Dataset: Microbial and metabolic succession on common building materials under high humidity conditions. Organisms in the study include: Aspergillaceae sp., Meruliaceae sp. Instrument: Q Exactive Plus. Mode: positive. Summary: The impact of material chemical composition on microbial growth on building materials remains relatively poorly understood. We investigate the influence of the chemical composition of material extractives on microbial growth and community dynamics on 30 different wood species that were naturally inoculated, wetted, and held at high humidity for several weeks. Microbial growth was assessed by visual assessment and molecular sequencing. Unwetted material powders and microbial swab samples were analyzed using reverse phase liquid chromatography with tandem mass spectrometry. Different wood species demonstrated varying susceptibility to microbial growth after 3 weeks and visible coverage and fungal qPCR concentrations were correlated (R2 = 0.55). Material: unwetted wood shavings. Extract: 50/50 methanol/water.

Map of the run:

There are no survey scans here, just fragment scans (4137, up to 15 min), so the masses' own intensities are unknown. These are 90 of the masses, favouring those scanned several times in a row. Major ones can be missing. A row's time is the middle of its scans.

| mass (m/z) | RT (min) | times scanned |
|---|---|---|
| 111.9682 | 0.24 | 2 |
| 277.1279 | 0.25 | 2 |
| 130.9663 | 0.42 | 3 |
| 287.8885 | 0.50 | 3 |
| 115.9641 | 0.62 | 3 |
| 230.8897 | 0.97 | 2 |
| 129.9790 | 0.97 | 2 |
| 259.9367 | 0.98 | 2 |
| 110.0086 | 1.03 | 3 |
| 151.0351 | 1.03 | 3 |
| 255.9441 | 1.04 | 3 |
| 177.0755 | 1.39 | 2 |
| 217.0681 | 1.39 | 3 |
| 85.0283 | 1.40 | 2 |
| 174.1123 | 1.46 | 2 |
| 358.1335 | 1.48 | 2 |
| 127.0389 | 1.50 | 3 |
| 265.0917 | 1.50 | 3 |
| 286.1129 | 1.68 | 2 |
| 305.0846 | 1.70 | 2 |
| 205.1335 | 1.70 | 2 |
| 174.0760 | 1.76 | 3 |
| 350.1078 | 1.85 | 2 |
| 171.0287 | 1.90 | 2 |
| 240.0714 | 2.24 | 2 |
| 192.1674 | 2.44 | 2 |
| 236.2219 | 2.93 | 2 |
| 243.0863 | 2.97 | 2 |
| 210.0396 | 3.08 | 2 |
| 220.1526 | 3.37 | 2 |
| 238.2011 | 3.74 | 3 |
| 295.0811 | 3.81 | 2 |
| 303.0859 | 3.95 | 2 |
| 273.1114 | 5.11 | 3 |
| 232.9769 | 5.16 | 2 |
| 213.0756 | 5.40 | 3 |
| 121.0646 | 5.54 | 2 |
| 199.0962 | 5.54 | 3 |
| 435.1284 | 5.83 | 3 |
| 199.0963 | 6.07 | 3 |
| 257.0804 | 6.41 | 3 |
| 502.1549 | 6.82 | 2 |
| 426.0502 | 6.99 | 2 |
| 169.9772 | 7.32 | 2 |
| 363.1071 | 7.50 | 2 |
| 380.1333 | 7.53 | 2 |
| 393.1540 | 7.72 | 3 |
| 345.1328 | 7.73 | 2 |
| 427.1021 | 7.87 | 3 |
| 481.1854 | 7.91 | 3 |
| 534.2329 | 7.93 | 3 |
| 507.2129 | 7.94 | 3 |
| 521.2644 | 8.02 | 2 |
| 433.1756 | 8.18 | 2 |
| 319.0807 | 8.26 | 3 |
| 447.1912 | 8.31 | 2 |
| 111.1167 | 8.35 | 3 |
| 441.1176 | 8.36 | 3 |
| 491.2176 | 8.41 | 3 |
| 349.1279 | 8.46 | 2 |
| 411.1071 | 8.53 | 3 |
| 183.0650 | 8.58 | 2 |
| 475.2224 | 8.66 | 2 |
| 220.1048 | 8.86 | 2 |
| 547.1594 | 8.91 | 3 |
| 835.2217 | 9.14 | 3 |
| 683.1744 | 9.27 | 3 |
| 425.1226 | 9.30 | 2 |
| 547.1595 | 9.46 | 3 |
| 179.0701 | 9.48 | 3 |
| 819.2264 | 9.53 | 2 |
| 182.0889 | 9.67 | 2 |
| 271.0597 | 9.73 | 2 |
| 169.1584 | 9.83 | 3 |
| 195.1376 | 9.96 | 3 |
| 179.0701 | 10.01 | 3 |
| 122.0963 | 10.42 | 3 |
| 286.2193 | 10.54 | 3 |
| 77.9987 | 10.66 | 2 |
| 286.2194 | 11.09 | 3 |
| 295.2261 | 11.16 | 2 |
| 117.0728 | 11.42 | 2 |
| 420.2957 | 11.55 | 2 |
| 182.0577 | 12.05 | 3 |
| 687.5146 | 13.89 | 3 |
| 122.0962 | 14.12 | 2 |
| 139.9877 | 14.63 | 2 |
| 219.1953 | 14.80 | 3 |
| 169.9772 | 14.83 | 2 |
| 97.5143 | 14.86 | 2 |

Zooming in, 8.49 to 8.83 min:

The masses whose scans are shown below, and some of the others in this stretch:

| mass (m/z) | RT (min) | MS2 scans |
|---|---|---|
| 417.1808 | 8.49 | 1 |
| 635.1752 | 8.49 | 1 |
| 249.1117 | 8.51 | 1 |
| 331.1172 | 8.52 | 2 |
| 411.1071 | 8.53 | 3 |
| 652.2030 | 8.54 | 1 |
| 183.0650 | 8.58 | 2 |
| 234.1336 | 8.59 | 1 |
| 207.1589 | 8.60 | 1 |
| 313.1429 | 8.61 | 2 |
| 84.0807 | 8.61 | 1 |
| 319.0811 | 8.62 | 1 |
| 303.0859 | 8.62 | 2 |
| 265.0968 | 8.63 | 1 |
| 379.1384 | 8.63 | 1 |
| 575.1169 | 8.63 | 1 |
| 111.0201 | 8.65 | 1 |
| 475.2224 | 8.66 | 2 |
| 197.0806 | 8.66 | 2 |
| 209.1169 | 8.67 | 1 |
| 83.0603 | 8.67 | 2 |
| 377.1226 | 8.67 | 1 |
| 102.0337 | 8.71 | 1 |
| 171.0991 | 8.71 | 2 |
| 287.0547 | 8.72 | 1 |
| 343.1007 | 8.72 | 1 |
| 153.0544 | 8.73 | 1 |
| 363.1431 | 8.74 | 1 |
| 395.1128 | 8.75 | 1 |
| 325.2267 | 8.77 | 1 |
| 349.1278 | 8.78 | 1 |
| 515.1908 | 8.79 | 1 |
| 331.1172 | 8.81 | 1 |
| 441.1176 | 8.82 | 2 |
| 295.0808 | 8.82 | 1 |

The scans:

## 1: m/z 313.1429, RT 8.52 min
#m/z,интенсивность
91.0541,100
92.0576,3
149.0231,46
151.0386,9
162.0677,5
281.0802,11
[M+H]+ of C19H20O4: Benzyl butyl phthalate, CCCCOC(=O)c1ccccc1C(=O)OCc1ccccc1, or an isomer much like it. Likely class: Benzene and substituted derivatives.
Ranked candidates for C19H20O4 [M+H]+:
- Benzyl butyl phthalate, CCCCOC(=O)c1ccccc1C(=O)OCc1ccccc1: 0.47
- other: 0.53
Assigned peaks:
- 91.0541: C7H7+
- 149.0231: C8H5O3+
- 151.0386: C8H7O3+

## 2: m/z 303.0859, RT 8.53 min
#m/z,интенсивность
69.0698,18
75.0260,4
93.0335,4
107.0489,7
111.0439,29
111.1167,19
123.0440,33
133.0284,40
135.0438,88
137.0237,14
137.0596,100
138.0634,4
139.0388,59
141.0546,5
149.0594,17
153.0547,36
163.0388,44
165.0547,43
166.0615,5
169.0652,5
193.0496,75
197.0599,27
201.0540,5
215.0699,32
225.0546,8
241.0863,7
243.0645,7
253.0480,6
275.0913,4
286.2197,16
C16H15O6+; most likely C16H14O6 as [M+H]+. No structure assigned.
Assigned peaks:
- 69.0698: C5H9+
- 93.0335: C6H5O+
- 107.0489: C7H7O+
- 111.0439: C6H7O2+
- 123.0440: C7H7O2+
- 133.0284: C8H5O2+
- 135.0438: C8H7O2+
- 137.0237: C7H5O3+
- 137.0596: C8H9O2+
- 139.0388: C7H7O3+
- 141.0546: C7H9O3+
- 149.0594: C9H9O2+
- 153.0547: C8H9O3+
- 163.0388: C9H7O3+
- 165.0547: C9H9O3+
- 169.0652: C12H9O+
- 193.0496: C10H9O4+
- 197.0599: C13H9O2+
- 201.0540: C12H9O3+
- 215.0699: C13H11O3+ (C3H4O3 lost)
- 225.0546: C14H9O3+ (C2H6O3 lost)
- 241.0863: C15H13O3+ (CH2O3 lost)
- 243.0645: C14H11O4+ (C2H4O2 lost)
- 253.0480: C15H9O4+
- 275.0913: C15H15O5+ (CO lost)

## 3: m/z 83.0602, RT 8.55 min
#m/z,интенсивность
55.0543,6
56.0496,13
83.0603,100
C4H7N2+; most likely C4H6N2 as [M+H]+. No structure assigned.
Ranked candidates for C4H6N2 [M+H]+:
- Fomepizole, Cc1cn[nH]c1: 0.33
- 4-methylimidazole, Cc1cnc[nH]1: 0.05
- N-methylpyrazole, Cn1cccn1: 0.04
- 5-methyl-1H-pyrazole, Cc1ccn[nH]1: 0.03
- 1-Methylimidazole, Cn1ccnc1: 0.03
- other: 0.52
Assigned peaks:
- 56.0496: C3H6N+ (HCN lost)
- 83.0603: precursor

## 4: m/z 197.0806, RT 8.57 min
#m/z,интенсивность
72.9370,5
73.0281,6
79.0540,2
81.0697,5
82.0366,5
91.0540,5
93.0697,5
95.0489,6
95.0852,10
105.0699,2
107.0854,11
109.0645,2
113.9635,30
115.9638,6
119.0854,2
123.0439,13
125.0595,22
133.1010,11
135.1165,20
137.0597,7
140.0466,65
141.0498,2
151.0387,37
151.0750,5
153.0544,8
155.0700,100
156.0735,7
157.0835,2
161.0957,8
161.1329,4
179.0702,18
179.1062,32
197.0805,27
C10H13O4+; most likely C10H12O4 as [M+H]+. No structure assigned.
Assigned peaks:
- 73.0281: C3H5O2+
- 81.0697: C6H9+
- 91.0540: C7H7+
- 93.0697: C7H9+
- 95.0489: C6H7O+
- 95.0852: C7H11+
- 107.0854: C8H11+ (C2H2O4 lost)
- 123.0439: C7H7O2+ (C3H6O2 lost)
- 125.0595: C7H9O2+ (C3H4O2 lost)
- 137.0597: C8H9O2+ (C2H4O2 lost)
- 140.0466: C7H8O3+•
- 151.0387: C8H7O3+ (C2H6O lost)
- 151.0750: C9H11O2+ (CH2O2 lost)
- 153.0544: C8H9O3+ (C2H4O lost)
- 155.0700: C8H11O3+ (C2H2O lost)
- 179.0702: C10H11O3+ (H2O lost)
- 197.0805: precursor

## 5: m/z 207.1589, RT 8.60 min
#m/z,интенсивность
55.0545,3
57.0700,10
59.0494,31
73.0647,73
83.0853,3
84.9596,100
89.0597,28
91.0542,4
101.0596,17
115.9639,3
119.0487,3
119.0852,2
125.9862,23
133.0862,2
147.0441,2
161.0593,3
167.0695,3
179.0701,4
The ion is C10H23O4+. Likely class: Organooxygen compounds.
Assigned peaks:
- 57.0700: C4H9+
- 59.0494: C3H7O+
- 73.0647: C4H9O+
- 89.0597: C4H9O2+
- 101.0596: C5H9O2+

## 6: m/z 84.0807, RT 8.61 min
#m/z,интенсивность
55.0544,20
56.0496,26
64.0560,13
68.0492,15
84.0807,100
C5H10N+; most likely C5H9N as [M+H]+. No structure assigned.
Ranked candidates for C5H9N [M+H]+:
- Pentanenitrile, CCCCC#N: 0.16
- 1,2,3,6-Tetrahydropyridine, C1=CCNCC1: 0.13
- 2-methyl-1-azabicyclo[1.1.1]pentane, CC1C2CN1C2: 0.11
- 2-ethyl-1-methylazirine, CCC1=CN1C: 0.03
- other: 0.57
Assigned peaks:
- 55.0544: C4H7+ (CH3N lost)
- 56.0496: C3H6N+ (C2H4 lost)
- 68.0492: C4H6N+ (CH4 lost)
- 84.0807: precursor

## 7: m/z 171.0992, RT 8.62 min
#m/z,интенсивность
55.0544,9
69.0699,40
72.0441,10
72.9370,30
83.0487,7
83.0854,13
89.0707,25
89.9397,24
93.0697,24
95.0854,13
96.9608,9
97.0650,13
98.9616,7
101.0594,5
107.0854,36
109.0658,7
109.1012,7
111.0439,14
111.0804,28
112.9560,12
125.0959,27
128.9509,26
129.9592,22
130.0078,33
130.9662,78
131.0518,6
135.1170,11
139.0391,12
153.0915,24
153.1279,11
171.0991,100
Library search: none. Formula: undetermined. Small ions: 111.0439 C6H7O2+, 101.0594 C5H9O2+, 97.0650 C6H9O+.

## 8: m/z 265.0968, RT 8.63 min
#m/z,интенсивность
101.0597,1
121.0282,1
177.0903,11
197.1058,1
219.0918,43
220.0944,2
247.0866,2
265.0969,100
The ion is C16H13N2O2+.
Ranked candidates for C16H12N2O2 [M+H]+:
- 2-(3-hydroxy-1H-indol-2-yl)-1H-indol-3-ol, Oc1c(-c2[nH]c3ccccc3c2O)[nH]c2ccccc12: 0.16
- other: 0.84
Assigned peaks:
- 219.0918: C15H11N2+ (CH2O2 lost)
- 247.0866: C16H11N2O+ (H2O lost)
- 265.0969: precursor

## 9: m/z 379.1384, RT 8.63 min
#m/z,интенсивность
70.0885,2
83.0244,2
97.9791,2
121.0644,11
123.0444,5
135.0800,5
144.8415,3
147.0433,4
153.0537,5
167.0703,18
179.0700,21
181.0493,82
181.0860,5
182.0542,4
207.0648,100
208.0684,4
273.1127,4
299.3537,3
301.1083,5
C19H23O8+; most likely C19H22O8 as [M+H]+. No structure assigned.
Ranked candidates for C19H22O8 [M+H]+:
- COc1cc(C(=O)C(CO)c2cc(OC)c(O)c(OC)c2)cc(OC)c1O: 0.18
- COc1cc(C(=O)C(CO)Oc2c(OC)cccc2OC)cc(OC)c1O: 0.07
- other: 0.75
Assigned peaks:
- 121.0644: C8H9O+
- 123.0444: C7H7O2+
- 135.0800: C9H11O+
- 153.0537: C8H9O3+
- 167.0703: C9H11O3+
- 179.0700: C10H11O3+
- 181.0493: C9H9O4+
- 181.0860: C10H13O3+
- 207.0648: C11H11O4+
- 273.1127: C16H17O4+

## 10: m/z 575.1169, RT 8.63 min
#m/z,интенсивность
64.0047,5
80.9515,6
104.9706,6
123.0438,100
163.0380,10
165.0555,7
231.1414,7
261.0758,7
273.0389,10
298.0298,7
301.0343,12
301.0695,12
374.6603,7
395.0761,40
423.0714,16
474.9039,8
Best ion formula, uncertain: C30H23O12+.
Ranked candidates for C30H22O12 [M+H]+:
- O=C1Oc2cc(O)c3c(c2C12c1c(O)cc(O)cc1OC2c1ccc(O)c(O)c1)OC(c1ccc(O)c(O)c1)C(O)C3: 0.31
- O=C1Oc2c3c(cc(O)c2C12c1c(O)cc(O)cc1OC2c1ccc(O)c(O)c1)OC(c1ccc(O)c(O)c1)C(O)C3: 0.05
- other: 0.64
Assigned peaks:
- 123.0438: C7H7O2+
- 163.0380: C9H7O3+
- 261.0758: C14H13O5+
- 273.0389: C14H9O6+
- 301.0343: C15H9O7+
- 301.0695: C16H13O6+
- 395.0761: C21H15O8+
- 423.0714: C22H15O9+

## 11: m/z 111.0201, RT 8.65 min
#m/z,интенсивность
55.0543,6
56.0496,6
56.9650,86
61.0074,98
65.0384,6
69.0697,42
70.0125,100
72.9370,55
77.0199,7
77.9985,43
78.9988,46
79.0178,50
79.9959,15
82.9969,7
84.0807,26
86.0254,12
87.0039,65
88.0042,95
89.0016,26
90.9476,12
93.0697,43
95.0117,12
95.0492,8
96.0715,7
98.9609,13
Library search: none. Formula: undetermined.

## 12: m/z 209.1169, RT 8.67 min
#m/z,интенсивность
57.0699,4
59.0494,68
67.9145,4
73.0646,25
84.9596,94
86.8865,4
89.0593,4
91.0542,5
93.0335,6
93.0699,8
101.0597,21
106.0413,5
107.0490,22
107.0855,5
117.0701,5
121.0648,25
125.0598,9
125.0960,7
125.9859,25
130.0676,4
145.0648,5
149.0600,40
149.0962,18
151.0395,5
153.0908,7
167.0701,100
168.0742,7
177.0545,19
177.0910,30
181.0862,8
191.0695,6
The ion is C12H17O3+. May be an in-source fragment.
Assigned peaks:
- 59.0494: C3H7O+
- 73.0646: C4H9O+
- 91.0542: C7H7+
- 93.0335: C6H5O+
- 93.0699: C7H9+
- 101.0597: C5H9O2+
- 107.0490: C7H7O+
- 107.0855: C8H11+
- 117.0701: C9H9+ (C3H8O3 lost)
- 121.0648: C8H9O+ (C4H8O2 lost)
- 125.0598: C7H9O2+ (C5H8O lost)
- 125.0960: C8H13O+ (C4H4O2 lost)
- 145.0648: C10H9O+
- 149.0600: C9H9O2+ (C3H8O lost)
- 149.0962: C10H13O+ (C2H4O2 lost)
- 151.0395: C8H7O3+ (C4H10 lost)
- 153.0908: C9H13O2+ (C3H4O lost)
- 167.0701: C9H11O3+ (C3H6 lost)
- 177.0910: C11H13O2+ (CH4O lost)
- 181.0862: C10H13O3+ (C2H4 lost)

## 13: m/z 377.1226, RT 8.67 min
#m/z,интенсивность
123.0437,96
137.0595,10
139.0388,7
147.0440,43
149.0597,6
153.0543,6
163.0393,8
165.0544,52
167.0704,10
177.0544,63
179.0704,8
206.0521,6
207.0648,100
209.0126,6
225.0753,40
C19H21O8+; most likely C19H20O8 as [M+H]+. No structure assigned. Likely class: Flavonoids.
Assigned peaks:
- 123.0437: C7H7O2+
- 137.0595: C8H9O2+
- 139.0388: C7H7O3+
- 147.0440: C9H7O2+
- 149.0597: C9H9O2+
- 153.0543: C8H9O3+
- 163.0393: C9H7O3+
- 165.0544: C9H9O3+
- 167.0704: C9H11O3+
- 177.0544: C10H9O3+
- 179.0704: C10H11O3+
- 207.0648: C11H11O4+
- 225.0753: C11H13O5+

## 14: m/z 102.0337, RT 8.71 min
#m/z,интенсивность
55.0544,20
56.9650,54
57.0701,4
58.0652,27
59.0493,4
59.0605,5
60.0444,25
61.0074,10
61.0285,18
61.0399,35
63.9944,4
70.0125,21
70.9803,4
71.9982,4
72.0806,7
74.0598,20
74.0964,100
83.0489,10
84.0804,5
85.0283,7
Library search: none. Formula: undetermined.

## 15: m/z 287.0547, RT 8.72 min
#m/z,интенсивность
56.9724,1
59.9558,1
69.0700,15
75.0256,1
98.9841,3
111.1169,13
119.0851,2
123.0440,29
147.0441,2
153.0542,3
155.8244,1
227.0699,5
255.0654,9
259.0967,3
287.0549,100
Best ion formula, uncertain: C15H11O6+.

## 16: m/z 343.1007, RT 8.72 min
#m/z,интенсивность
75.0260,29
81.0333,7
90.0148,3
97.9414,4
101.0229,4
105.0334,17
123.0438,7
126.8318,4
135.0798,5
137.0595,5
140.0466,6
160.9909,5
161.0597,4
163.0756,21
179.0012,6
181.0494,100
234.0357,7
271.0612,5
Best ion formula, uncertain: C15H19O9+.
Ranked candidates for C15H20O10 [M+H-H2O]+:
- COc1cc(C(=O)OCC2OC(O)C(O)C(O)C2O)cc(OC)c1O: 0.40
- other: 0.60
Assigned peaks:
- 81.0333: C5H5O+
- 105.0334: C7H5O+
- 123.0438: C7H7O2+
- 135.0798: C9H11O+
- 137.0595: C8H9O2+
- 163.0756: C10H11O2+
- 181.0494: C9H9O4+

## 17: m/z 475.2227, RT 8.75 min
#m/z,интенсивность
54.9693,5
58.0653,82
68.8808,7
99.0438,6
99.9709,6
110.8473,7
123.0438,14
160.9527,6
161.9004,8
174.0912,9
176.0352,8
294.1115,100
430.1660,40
Best ion formula, uncertain: C28H31N2O5+.
Assigned peaks:
- 58.0653: C3H8N+
- 99.0438: C5H7O2+
- 123.0438: C7H7O2+
- 174.0912: C11H12NO+
- 294.1115: C18H16NO3+
- 430.1660: C26H24NO5+ (C2H7N lost)

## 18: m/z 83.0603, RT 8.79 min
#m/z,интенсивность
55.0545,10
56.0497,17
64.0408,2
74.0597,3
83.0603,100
C4H7N2+; most likely C4H6N2 as [M+H]+. No structure assigned. This scan alone may not settle the call.
Ranked candidates for C4H6N2 [M+H]+:
- Fomepizole, Cc1cn[nH]c1: 0.31
- 4-methylimidazole, Cc1cnc[nH]1: 0.05
- N-methylpyrazole, Cn1cccn1: 0.03
- 5-methyl-1H-pyrazole, Cc1ccn[nH]1: 0.03
- 1-Methylimidazole, Cn1ccnc1: 0.03
- other: 0.55
Assigned peaks:
- 56.0497: C3H6N+ (HCN lost)
- 83.0603: precursor

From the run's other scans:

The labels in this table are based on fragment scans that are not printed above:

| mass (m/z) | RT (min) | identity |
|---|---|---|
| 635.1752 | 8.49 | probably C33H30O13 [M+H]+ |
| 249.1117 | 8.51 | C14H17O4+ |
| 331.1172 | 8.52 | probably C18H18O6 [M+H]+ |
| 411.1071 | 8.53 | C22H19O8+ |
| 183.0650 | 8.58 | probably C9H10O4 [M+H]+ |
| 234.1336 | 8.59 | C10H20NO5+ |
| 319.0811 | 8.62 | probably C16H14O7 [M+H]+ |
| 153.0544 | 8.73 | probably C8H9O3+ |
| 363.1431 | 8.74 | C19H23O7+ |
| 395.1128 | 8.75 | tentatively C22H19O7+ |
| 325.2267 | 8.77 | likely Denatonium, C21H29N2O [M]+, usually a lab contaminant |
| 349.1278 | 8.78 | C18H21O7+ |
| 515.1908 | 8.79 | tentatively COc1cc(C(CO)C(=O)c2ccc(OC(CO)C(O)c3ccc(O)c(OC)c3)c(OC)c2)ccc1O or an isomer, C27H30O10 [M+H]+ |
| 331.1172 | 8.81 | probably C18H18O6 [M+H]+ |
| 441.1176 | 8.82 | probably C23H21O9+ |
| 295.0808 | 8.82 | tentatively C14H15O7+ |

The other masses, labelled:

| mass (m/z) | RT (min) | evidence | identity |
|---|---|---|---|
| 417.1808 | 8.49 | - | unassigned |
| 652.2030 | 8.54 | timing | probably [M+NH4]+ of the molecule that gives 635.1752 (C33H30O13) |
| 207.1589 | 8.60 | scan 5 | C10H23O4+ |
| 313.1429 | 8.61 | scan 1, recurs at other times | Benzyl butyl phthalate or an isomer, C19H20O4 [M+H]+, usually a lab contaminant (perhaps background, or a peak's tail) |
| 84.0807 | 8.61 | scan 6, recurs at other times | probably C5H9N [M+H]+ (perhaps background, or a peak's tail) |
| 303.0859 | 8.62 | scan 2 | probably C16H14O6 [M+H]+ |
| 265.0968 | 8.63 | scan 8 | C16H13N2O2+ |
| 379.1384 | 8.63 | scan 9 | probably C19H22O8 [M+H]+ |
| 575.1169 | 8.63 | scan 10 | tentatively C30H23O12+ |
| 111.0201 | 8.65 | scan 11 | unassigned |
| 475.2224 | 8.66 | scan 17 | tentatively C28H31N2O5+ |
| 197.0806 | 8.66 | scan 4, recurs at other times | probably C10H12O4 [M+H]+ (perhaps background, or a peak's tail) |
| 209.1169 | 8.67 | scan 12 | C12H17O3+ |
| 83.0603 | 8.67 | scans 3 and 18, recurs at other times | probably C4H6N2 [M+H]+ (perhaps background, or a peak's tail) |
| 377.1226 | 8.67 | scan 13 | probably C19H20O8 [M+H]+ |
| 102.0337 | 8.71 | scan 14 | unassigned |
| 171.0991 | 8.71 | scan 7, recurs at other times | unassigned (perhaps background, or a peak's tail) |
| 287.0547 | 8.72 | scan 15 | tentatively C15H11O6+ |
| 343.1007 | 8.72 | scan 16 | tentatively C15H19O9+ |

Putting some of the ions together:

- At 8.49 min, 2 masses probably come from one molecule, C33H30O13: 635.1752 [M+H]+ and 652.2030 [M+NH4]+.